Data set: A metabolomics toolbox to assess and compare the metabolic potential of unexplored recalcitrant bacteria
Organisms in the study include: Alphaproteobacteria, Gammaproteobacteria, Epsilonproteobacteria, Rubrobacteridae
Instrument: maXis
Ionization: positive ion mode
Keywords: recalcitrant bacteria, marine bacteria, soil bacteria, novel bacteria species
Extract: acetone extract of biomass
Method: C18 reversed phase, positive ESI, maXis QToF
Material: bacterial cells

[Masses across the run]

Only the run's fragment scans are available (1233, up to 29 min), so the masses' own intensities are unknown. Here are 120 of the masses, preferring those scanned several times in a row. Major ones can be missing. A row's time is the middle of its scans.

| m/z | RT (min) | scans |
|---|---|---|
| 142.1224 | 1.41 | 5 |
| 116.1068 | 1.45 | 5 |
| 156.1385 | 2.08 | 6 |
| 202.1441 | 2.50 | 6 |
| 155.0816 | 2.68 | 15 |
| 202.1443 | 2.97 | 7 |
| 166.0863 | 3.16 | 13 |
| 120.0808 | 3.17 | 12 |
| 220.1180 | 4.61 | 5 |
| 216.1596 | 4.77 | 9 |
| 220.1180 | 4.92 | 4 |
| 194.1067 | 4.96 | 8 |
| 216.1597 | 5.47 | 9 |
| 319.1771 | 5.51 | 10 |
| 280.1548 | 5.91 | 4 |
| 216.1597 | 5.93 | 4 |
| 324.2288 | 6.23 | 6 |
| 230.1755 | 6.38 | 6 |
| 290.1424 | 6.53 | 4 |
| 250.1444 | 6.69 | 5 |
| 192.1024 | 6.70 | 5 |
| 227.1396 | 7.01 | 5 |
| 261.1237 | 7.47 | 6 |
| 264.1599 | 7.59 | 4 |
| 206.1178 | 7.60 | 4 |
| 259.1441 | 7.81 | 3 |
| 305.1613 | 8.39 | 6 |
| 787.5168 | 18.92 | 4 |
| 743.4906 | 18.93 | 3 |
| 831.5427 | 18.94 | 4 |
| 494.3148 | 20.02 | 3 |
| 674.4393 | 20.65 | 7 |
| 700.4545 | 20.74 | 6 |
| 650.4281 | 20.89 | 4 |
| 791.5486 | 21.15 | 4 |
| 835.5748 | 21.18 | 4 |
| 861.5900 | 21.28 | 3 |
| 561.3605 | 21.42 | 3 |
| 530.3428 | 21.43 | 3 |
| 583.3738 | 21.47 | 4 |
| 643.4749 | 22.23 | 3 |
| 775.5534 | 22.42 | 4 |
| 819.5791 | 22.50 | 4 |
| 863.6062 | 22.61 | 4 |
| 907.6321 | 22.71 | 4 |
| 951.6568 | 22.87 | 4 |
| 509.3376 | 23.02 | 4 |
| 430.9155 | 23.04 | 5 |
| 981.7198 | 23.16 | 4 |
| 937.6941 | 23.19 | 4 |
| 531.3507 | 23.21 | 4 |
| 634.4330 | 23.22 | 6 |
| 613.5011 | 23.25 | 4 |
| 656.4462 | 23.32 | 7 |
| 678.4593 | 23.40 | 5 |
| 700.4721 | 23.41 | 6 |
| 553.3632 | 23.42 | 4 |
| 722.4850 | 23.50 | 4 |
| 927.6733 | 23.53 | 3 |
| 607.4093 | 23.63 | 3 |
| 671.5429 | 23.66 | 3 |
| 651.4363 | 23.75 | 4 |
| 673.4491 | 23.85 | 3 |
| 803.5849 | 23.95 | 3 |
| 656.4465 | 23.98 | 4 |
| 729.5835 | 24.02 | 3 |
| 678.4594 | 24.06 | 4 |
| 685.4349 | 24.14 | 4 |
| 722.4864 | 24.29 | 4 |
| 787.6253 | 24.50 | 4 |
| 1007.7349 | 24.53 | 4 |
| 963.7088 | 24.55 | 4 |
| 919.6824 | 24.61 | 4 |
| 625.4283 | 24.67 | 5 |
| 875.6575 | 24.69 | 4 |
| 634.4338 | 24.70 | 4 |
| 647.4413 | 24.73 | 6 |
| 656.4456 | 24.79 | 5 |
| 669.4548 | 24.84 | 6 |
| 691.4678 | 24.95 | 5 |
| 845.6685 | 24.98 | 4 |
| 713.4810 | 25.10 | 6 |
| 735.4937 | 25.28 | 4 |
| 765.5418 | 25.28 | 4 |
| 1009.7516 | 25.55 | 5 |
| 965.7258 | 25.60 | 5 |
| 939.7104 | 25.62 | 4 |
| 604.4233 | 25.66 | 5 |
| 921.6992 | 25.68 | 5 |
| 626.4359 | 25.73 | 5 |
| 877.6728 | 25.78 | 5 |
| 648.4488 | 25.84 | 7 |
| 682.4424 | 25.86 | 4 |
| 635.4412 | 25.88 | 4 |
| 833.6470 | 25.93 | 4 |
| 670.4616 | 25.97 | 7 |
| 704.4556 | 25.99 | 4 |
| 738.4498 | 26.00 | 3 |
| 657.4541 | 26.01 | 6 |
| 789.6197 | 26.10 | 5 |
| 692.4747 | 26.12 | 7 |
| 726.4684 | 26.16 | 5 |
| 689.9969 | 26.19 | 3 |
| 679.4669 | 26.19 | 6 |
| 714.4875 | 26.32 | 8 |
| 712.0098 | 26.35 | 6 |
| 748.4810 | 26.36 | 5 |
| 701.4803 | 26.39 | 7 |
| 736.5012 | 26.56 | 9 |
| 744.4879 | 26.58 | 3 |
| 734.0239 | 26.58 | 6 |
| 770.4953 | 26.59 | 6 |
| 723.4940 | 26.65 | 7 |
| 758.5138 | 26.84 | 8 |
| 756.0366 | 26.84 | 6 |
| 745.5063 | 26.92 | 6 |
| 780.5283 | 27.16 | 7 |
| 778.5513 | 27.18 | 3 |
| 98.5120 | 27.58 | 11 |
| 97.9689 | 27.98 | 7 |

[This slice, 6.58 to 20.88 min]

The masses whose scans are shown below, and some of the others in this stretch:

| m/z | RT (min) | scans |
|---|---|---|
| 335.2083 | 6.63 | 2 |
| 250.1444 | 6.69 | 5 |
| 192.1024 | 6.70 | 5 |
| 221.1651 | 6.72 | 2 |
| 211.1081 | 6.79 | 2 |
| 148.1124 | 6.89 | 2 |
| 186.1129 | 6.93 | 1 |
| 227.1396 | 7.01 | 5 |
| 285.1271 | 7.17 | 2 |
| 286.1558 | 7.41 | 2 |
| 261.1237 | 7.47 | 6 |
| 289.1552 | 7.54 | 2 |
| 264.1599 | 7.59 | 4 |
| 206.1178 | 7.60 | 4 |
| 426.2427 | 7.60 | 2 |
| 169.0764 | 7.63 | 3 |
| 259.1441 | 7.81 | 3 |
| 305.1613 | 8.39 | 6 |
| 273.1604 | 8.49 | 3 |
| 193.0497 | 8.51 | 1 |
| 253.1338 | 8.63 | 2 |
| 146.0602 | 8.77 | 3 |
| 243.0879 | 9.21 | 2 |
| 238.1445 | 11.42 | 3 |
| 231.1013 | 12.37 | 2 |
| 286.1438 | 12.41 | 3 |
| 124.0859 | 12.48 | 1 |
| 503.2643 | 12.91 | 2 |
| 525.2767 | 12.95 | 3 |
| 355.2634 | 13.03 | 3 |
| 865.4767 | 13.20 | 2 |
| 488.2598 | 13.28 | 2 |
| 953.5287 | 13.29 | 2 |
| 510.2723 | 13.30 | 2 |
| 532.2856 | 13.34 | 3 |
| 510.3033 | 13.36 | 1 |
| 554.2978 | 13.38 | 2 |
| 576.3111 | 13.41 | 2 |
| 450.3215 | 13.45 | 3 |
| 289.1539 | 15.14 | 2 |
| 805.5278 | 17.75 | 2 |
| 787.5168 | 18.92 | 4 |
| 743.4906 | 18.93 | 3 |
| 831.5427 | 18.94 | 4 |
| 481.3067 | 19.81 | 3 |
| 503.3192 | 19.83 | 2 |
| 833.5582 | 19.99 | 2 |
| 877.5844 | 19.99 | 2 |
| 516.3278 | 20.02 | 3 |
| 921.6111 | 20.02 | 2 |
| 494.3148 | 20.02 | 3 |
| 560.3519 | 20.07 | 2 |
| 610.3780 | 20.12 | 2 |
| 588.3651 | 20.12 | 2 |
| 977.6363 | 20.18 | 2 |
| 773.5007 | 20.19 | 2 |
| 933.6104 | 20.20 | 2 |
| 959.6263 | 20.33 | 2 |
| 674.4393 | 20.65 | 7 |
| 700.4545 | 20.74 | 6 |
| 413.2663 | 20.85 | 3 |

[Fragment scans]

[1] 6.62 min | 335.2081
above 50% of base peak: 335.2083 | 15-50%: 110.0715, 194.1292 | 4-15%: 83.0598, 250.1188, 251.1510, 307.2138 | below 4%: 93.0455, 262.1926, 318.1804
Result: Ion C17H27N4O3+; neutral C17H26N4O3, RDBE 7; structure open.
Assigned peaks:
- m/z 83.0598 C4H7N2+
- m/z 93.0455 C5H5N2+
- m/z 110.0715 C5H8N3+
- m/z 194.1292 C10H16N3O+
- m/z 250.1188 C12H16N3O3+ (loss of C5H11N)
- m/z 251.1510 C12H19N4O2+ (loss of C5H8O)
- m/z 262.1926 C15H24N3O+ (loss of C2H3NO2)
- m/z 307.2138 C16H27N4O2+ (loss of CO)
- m/z 318.1804 C17H24N3O3+ (loss of NH3)
- m/z 335.2083 C17H27N4O3+ precursor

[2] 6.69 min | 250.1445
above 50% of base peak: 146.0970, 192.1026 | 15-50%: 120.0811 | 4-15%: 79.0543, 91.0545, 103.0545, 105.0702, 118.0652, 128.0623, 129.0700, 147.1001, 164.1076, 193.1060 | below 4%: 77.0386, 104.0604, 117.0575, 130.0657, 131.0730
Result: The ion is C14H20NO3+. Class: Carboxylic acids and derivatives.
Assigned peaks:
- m/z 79.0543 C6H7+
- m/z 91.0545 C7H7+
- m/z 103.0545 C8H7+
- m/z 105.0702 C8H9+
- m/z 118.0652 C8H8N+
- m/z 120.0811 C8H10N+
- m/z 129.0700 C10H9+
- m/z 146.0970 C10H12N+
- m/z 164.1076 C10H14NO+ (loss of C4H6O2)
- m/z 192.1026 C11H14NO2+ (loss of C3H6O)

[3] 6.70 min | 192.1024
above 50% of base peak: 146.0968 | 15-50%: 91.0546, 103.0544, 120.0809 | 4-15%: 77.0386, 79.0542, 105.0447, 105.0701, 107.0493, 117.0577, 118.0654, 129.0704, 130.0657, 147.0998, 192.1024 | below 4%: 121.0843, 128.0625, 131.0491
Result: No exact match. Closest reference: 2-Hydroxy-N-phenylpropanamide, CC(O)C(=O)Nc1ccccc1 ([M+H]+ 166.0863), shifted by +26.0157 (+C2H2). Likely C11H13NO2, observed as [M+H]+. The formula is firmer than the structure.
Assigned peaks:
- m/z 77.0386 C6H5+
- m/z 79.0542 C6H7+
- m/z 91.0546 C7H7+
- m/z 103.0544 C8H7+ (loss of C3H7NO2)
- m/z 105.0701 C8H9+ (loss of C3H5NO2)
- m/z 118.0654 C8H8N+ (loss of C3H6O2)
- m/z 120.0809 C8H10N+ (loss of C3H4O2)
- m/z 129.0704 C10H9+ (loss of CH5NO2)
- m/z 146.0968 C10H12N+ (loss of CH2O2)
- m/z 192.1024 C11H14NO2+ precursor

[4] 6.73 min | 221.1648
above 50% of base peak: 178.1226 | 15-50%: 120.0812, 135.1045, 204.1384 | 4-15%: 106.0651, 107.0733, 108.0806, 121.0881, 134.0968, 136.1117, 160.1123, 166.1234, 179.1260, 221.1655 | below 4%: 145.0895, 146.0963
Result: Likely formula C13H20N2O ([M+H]+, ion C13H21N2O+).
Assigned peaks:
- m/z 106.0651 C7H8N+
- m/z 108.0806 C7H10N+
- m/z 120.0812 C8H10N+
- m/z 134.0968 C9H12N+ (loss of C4H9NO)
- m/z 135.1045 C9H13N+•
- m/z 136.1117 C9H14N+ (loss of C4H7NO)
- m/z 160.1123 C11H14N+ (loss of C2H7NO)
- m/z 166.1234 C10H16NO+ (loss of C3H5N)
- m/z 178.1226 C11H16NO+ (loss of C2H5N)
- m/z 204.1384 C13H18NO+ (loss of NH3)
- m/z 221.1655 C13H21N2O+ precursor

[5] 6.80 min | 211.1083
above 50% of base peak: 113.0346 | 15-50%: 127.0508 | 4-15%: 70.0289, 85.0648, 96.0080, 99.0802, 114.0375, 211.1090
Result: Likely formula C10H14N2O3 ([M+H]+, ion C10H15N2O3+). Class: Diazines.
Assigned peaks:
- m/z 70.0289 C3H4NO+
- m/z 85.0648 C5H9O+
- m/z 96.0080 C4H2NO2+
- m/z 99.0802 C6H11O+
- m/z 113.0346 C4H5N2O2+ (loss of C6H10O)
- m/z 127.0508 C5H7N2O2+ (loss of C5H8O)
- m/z 211.1090 C10H15N2O3+ precursor

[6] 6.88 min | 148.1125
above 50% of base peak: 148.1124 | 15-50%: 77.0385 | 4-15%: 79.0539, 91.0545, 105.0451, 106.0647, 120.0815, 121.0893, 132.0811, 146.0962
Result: The ion is C10H14N+.
Assigned peaks:
- m/z 77.0385 C6H5+ (loss of C4H9N)
- m/z 79.0539 C6H7+ (loss of C4H7N)
- m/z 91.0545 C7H7+ (loss of C3H7N)
- m/z 106.0647 C7H8N+ (loss of C3H6)
- m/z 120.0815 C8H10N+ (loss of C2H4)
- m/z 121.0893 C8H11N+•
- m/z 132.0811 C9H10N+ (loss of CH4)
- m/z 148.1124 C10H14N+ precursor
Possible structures (probability):
- 7% 1-ethyl-1-phenylaziridin-1-ium, CC[N+]1(c2ccccc2)CC1 as [M]+
- 6% 2-Methyltetrahydroquinoline, CC1CCc2ccccc2N1 as [M+H]+
- 87% other

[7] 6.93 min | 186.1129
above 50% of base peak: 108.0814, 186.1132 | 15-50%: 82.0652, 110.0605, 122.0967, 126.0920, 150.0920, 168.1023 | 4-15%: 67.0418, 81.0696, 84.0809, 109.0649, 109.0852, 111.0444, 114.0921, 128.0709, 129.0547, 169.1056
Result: The ion is C9H16NO3+.
Assigned peaks:
- m/z 81.0696 C6H9+
- m/z 82.0652 C5H8N+
- m/z 84.0809 C5H10N+
- m/z 108.0814 C7H10N+ (loss of C2H6O3)
- m/z 109.0649 C7H9O+ (loss of C2H7NO2)
- m/z 110.0605 C6H8NO+ (loss of C3H8O2)
- m/z 111.0444 C6H7O2+ (loss of C3H9NO)
- m/z 114.0921 C6H12NO+ (loss of C3H4O2)
- m/z 122.0967 C8H12N+ (loss of CH2O2 + H2O)
- m/z 126.0920 C7H12NO+ (loss of C2H4O2)
- m/z 128.0709 C6H10NO2+ (loss of C3H6O)
- m/z 129.0547 C6H9O3+ (loss of C3H7N)
- m/z 150.0920 C9H12NO+ (loss of 2 H2O)
- m/z 168.1023 C9H14NO2+ (loss of H2O)
- m/z 186.1132 C9H16NO3+ precursor

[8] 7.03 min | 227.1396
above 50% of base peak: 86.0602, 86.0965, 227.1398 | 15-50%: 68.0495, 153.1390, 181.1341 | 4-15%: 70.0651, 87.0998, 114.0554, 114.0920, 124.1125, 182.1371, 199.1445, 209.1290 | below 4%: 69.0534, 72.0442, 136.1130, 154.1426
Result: Likely formula C11H18N2O3 ([M+H]+, ion C11H19N2O3+).
Assigned peaks:
- m/z 68.0495 C4H6N+
- m/z 70.0651 C4H8N+
- m/z 72.0442 C3H6NO+
- m/z 86.0602 C4H8NO+
- m/z 86.0965 C5H12N+
- m/z 114.0554 C5H8NO2+
- m/z 114.0920 C6H12NO+
- m/z 124.1125 C8H14N+
- m/z 136.1130 C9H14N+ (loss of C2H5NO3)
- m/z 153.1390 C9H17N2+ (loss of C2H2O3)
- m/z 181.1341 C10H17N2O+ (loss of CH2O2)
- m/z 199.1445 C10H19N2O2+ (loss of CO)
- m/z 209.1290 C11H17N2O2+ (loss of H2O)
- m/z 227.1398 C11H19N2O3+ precursor
Possible structures for C11H18N2O3 [M+H]+ (probability):
- 27% CC(C)CC1NC(=O)C2C(O)CCN2C1=O
- 12% cyclo(L-Leu-L-4-Hyp), CC(C)CC1NC(=O)C2CC(O)CN2C1=O
- 9% cyclo(2-Hydroxy-Pro-Leu), CC(C)CC1NC(=O)C2(O)CCCN2C1=O
- 6% CCC(C)C1NC(=O)C2C(O)CCN2C1=O
- 6% CC(C)CC1N=C(O)C2CCC(O)N2C1=O
- 40% other

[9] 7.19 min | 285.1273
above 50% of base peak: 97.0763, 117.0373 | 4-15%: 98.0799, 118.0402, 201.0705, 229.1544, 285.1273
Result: Formula candidates: C13H21N2O3S+ 0.69. If right, neutral C13H20N2O3S, [M+H]+. If C13H21N2O3S+: peaks explained: 201.0705 C8H13N2O2S+, 117.0373 C5H9OS+, 97.0763 C5H9N2+.

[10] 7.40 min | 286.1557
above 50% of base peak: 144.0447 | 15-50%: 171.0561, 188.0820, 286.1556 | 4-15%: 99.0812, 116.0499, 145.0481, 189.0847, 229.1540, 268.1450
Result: Ion formula probably C16H20N3O2+.
Assigned peaks:
- m/z 99.0812 C6H11O+
- m/z 116.0499 C8H6N+
- m/z 144.0447 C9H6NO+
- m/z 171.0561 C10H7N2O+
- m/z 188.0820 C10H10N3O+ (loss of C6H10O)
- m/z 268.1450 C16H18N3O+ (loss of H2O)
- m/z 286.1556 C16H20N3O2+ precursor

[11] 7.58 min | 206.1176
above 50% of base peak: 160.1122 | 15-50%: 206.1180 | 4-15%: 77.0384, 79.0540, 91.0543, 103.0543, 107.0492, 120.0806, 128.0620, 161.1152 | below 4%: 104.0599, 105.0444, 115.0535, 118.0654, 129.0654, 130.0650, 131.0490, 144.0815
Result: The ion is C12H16NO2+. Class: Carboxylic acids and derivatives.
Assigned peaks:
- m/z 77.0384 C6H5+
- m/z 79.0540 C6H7+
- m/z 91.0543 C7H7+
- m/z 103.0543 C8H7+
- m/z 107.0492 C7H7O+ (loss of C5H9NO)
- m/z 120.0806 C8H10N+ (loss of C4H6O2)
- m/z 160.1122 C11H14N+ (loss of CH2O2)
- m/z 206.1180 C12H16NO2+ precursor

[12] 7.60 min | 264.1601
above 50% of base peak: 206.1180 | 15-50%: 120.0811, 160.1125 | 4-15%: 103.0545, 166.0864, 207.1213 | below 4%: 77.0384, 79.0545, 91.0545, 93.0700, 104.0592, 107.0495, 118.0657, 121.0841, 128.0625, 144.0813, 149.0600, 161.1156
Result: Likely formula C15H21NO3 ([M+H]+, ion C15H22NO3+). Class: Carboxylic acids and derivatives.
Assigned peaks:
- m/z 103.0545 C8H7+
- m/z 120.0811 C8H10N+
- m/z 160.1125 C11H14N+
- m/z 166.0864 C9H12NO2+ (loss of C6H10O)
- m/z 206.1180 C12H16NO2+ (loss of C3H6O)
Possible structures for C15H21NO3 [M+H]+ (probability):
- 11% CC(=O)CC(C)(C)NC(Cc1ccccc1)C(=O)O (in silico)
- 89% other

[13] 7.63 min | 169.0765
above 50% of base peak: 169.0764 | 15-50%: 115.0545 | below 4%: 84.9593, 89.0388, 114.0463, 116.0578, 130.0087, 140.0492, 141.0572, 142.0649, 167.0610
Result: Tentatively Norharman, c1ccc2c(c1)[nH]c1cnccc12 (C11H8N2, [M+H]+). Class: Indoles and derivatives.
Assigned peaks:
- m/z 89.0388 C7H5+ (loss of C4H4N2)
- m/z 115.0545 C9H7+ (loss of C2H2N2)
- m/z 140.0492 C10H6N+ (loss of CH3N)
- m/z 142.0649 C10H8N+ (loss of HCN)
- m/z 169.0764 C11H9N2+ precursor
Possible structures for C11H8N2 [M+H]+ (probability):
- 59% Norharman, c1ccc2c(c1)[nH]c1cnccc12
- 5% 5-Carboline, c1ccc2c(c1)[nH]c1ccncc12
- 36% other

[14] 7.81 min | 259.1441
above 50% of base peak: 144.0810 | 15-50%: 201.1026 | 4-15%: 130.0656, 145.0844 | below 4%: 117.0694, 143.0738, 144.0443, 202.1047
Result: Likely formula C15H18N2O2 ([M+H]+, ion C15H19N2O2+). Class: Indoles and derivatives.
Assigned peaks:
- m/z 130.0656 C9H8N+
- m/z 144.0810 C10H10N+
- m/z 201.1026 C12H13N2O+ (loss of C3H6O)

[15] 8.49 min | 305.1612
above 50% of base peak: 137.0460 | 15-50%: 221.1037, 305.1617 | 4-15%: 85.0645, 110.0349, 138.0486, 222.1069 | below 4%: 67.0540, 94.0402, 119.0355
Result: Likely formula C15H20N4O3 ([M+H]+, ion C15H21N4O3+).
Assigned peaks:
- m/z 85.0645 C5H9O+
- m/z 110.0349 C4H4N3O+
- m/z 137.0460 C5H5N4O+
- m/z 221.1037 C10H13N4O2+ (loss of C5H8O)
- m/z 305.1617 C15H21N4O3+ precursor

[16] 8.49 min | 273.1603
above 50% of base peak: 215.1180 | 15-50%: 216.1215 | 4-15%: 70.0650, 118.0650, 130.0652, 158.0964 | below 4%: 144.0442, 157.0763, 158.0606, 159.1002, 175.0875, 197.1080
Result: C16H21N2O2+ fits the precursor's mass; [M+H]+ of C16H20N2O2. Structure not assigned.
Assigned peaks:
- m/z 70.0650 C4H8N+
- m/z 118.0650 C8H8N+
- m/z 130.0652 C9H8N+
- m/z 158.0964 C11H12N+
- m/z 215.1180 C13H15N2O+ (loss of C3H6O)

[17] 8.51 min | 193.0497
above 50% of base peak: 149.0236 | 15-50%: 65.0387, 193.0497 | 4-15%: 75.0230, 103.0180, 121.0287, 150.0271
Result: The ion is C10H9O4+.
Assigned peaks:
- m/z 65.0387 C5H5+
- m/z 121.0287 C7H5O2+ (loss of C3H4O2)
- m/z 149.0236 C8H5O3+ (loss of C2H4O)
- m/z 193.0497 C10H9O4+ precursor

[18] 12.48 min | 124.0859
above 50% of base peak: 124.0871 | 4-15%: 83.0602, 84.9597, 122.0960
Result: Ion formula probably C6H10N3+.

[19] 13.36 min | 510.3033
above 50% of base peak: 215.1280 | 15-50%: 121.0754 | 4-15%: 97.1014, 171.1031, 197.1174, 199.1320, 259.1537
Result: Small ions: 121.0754 C7H9N2+, 97.1014 C7H13+.

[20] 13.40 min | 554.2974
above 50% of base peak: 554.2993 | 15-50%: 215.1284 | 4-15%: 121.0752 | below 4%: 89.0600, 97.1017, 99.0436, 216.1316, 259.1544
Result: Small ions: 97.1017 C7H13+, 89.0600 C4H9O2+.

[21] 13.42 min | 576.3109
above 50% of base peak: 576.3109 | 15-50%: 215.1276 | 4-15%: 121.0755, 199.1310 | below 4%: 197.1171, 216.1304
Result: Small ions: 121.0755 C7H9N2+. Formula candidates: C31H39FN7O3+ 0.85. If right, neutral C31H38FN7O3, [M+H]+.

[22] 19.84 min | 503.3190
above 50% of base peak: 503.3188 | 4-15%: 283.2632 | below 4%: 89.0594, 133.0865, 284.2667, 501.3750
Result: Small ions: 133.0865 C6H13O3+, 89.0594 C4H9O2+.

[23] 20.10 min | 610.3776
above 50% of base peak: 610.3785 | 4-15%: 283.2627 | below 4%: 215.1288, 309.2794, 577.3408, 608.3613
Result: Formula candidates: C36H52NO7+ 0.10; C33H56NO7S+ 0.09.

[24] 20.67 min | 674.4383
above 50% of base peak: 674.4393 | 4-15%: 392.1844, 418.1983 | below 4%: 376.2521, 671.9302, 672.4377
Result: Formula candidates: C33H66NNaO9P+ 0.10; C35H65NO9P+ 0.08.

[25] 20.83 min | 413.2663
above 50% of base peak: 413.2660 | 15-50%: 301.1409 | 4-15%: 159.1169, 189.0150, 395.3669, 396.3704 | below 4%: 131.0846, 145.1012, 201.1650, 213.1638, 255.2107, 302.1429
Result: [M+Na]+ of C24H38O4; a weak lead is Dioctyl Phthalate, CCCCCCCCOC(=O)c1ccccc1C(=O)OCCCCCCCC or something close to it.
Assigned peaks:
- m/z 145.1012 C11H13+
- m/z 159.1169 C12H15+
- m/z 189.0150 C8H6NaO4+
- m/z 201.1650 C15H21+
- m/z 213.1638 C16H21+
- m/z 255.2107 C19H27+
- m/z 301.1409 C16H22NaO4+
- m/z 413.2660 C24H38NaO4+ precursor

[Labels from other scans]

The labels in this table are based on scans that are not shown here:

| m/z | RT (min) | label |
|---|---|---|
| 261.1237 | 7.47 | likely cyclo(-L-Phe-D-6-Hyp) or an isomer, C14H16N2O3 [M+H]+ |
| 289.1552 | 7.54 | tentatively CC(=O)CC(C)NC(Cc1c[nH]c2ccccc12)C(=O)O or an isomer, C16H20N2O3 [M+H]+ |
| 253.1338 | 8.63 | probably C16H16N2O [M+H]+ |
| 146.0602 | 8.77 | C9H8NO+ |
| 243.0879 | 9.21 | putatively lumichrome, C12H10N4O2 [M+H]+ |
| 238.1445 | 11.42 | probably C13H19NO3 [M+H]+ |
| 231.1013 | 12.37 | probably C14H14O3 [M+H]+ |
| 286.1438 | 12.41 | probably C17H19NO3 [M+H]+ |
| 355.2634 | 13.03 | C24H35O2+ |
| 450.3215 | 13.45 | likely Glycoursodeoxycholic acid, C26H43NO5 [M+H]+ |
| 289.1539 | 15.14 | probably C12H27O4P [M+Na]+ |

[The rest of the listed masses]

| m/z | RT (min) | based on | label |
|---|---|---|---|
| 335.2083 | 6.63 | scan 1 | C17H27N4O3+ |
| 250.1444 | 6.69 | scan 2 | C14H20NO3+ |
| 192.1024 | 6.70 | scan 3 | probably C11H13NO2 [M+H]+ |
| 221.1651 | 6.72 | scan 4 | probably C13H20N2O [M+H]+ |
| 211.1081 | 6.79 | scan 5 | probably C10H14N2O3 [M+H]+ |
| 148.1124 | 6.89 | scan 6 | C10H14N+ |
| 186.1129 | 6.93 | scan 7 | C9H16NO3+ |
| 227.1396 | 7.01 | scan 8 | probably C11H18N2O3 [M+H]+ |
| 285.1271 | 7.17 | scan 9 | not assigned |
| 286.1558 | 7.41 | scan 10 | tentatively C16H20N3O2+ |
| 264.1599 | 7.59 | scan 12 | probably C15H21NO3 [M+H]+ |
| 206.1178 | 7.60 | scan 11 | C12H16NO2+ |
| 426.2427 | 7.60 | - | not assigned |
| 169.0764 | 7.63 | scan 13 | tentatively Norharman, C11H8N2 [M+H]+ |
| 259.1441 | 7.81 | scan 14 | probably C15H18N2O2 [M+H]+ |
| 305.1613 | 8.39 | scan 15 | probably C15H20N4O3 [M+H]+ |
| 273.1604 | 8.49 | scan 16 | probably C16H20N2O2 [M+H]+ |
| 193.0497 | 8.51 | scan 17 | C10H9O4+ |
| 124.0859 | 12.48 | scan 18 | tentatively C6H10N3+ |
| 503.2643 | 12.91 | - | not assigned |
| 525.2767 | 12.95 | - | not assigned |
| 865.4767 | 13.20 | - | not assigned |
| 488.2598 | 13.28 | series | likely an ethoxylated polymer, in a series with steps of C2H4O |
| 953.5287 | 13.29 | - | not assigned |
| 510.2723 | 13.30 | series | likely an ethoxylated polymer, in a series with steps of C2H4O |
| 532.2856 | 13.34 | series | likely an ethoxylated polymer, in a series with steps of C2H4O |
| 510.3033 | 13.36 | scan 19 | not assigned |
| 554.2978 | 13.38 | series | likely an ethoxylated polymer, in a series with steps of C2H4O |
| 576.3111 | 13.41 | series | likely an ethoxylated polymer, in a series with steps of C2H4O |
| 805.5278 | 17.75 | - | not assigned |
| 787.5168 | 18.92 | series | likely an ethoxylated polymer, in a series with steps of C2H4O |
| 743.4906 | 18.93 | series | likely an ethoxylated polymer, in a series with steps of C2H4O |
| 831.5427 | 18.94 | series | likely an ethoxylated polymer, in a series with steps of C2H4O |
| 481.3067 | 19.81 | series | likely an ethoxylated polymer, in a series with steps of C2H4O |
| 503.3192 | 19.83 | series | likely an ethoxylated polymer, in a series with steps of C2H4O |
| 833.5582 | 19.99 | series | likely an ethoxylated polymer, in a series with steps of C2H4O |
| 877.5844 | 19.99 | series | likely an ethoxylated polymer, in a series with steps of C2H4O |
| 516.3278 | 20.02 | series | likely an ethoxylated polymer, in a series with steps of C2H4O |
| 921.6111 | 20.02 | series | likely an ethoxylated polymer, in a series with steps of C2H4O |
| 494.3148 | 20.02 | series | likely an ethoxylated polymer, in a series with steps of C2H4O |
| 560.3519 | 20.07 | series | likely an ethoxylated polymer, in a series with steps of C2H4O |
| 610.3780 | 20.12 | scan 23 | not assigned |
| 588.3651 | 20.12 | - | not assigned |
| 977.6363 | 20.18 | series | likely an ethoxylated polymer, in a series with steps of C2H4O |
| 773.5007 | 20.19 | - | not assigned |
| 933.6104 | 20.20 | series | likely an ethoxylated polymer, in a series with steps of C2H4O |
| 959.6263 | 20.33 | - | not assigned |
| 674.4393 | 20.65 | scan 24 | not assigned |
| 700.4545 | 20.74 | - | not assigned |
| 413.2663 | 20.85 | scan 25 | tentatively Dioctyl Phthalate or an isomer, C24H38O4 [M+Na]+, usually a lab contaminant |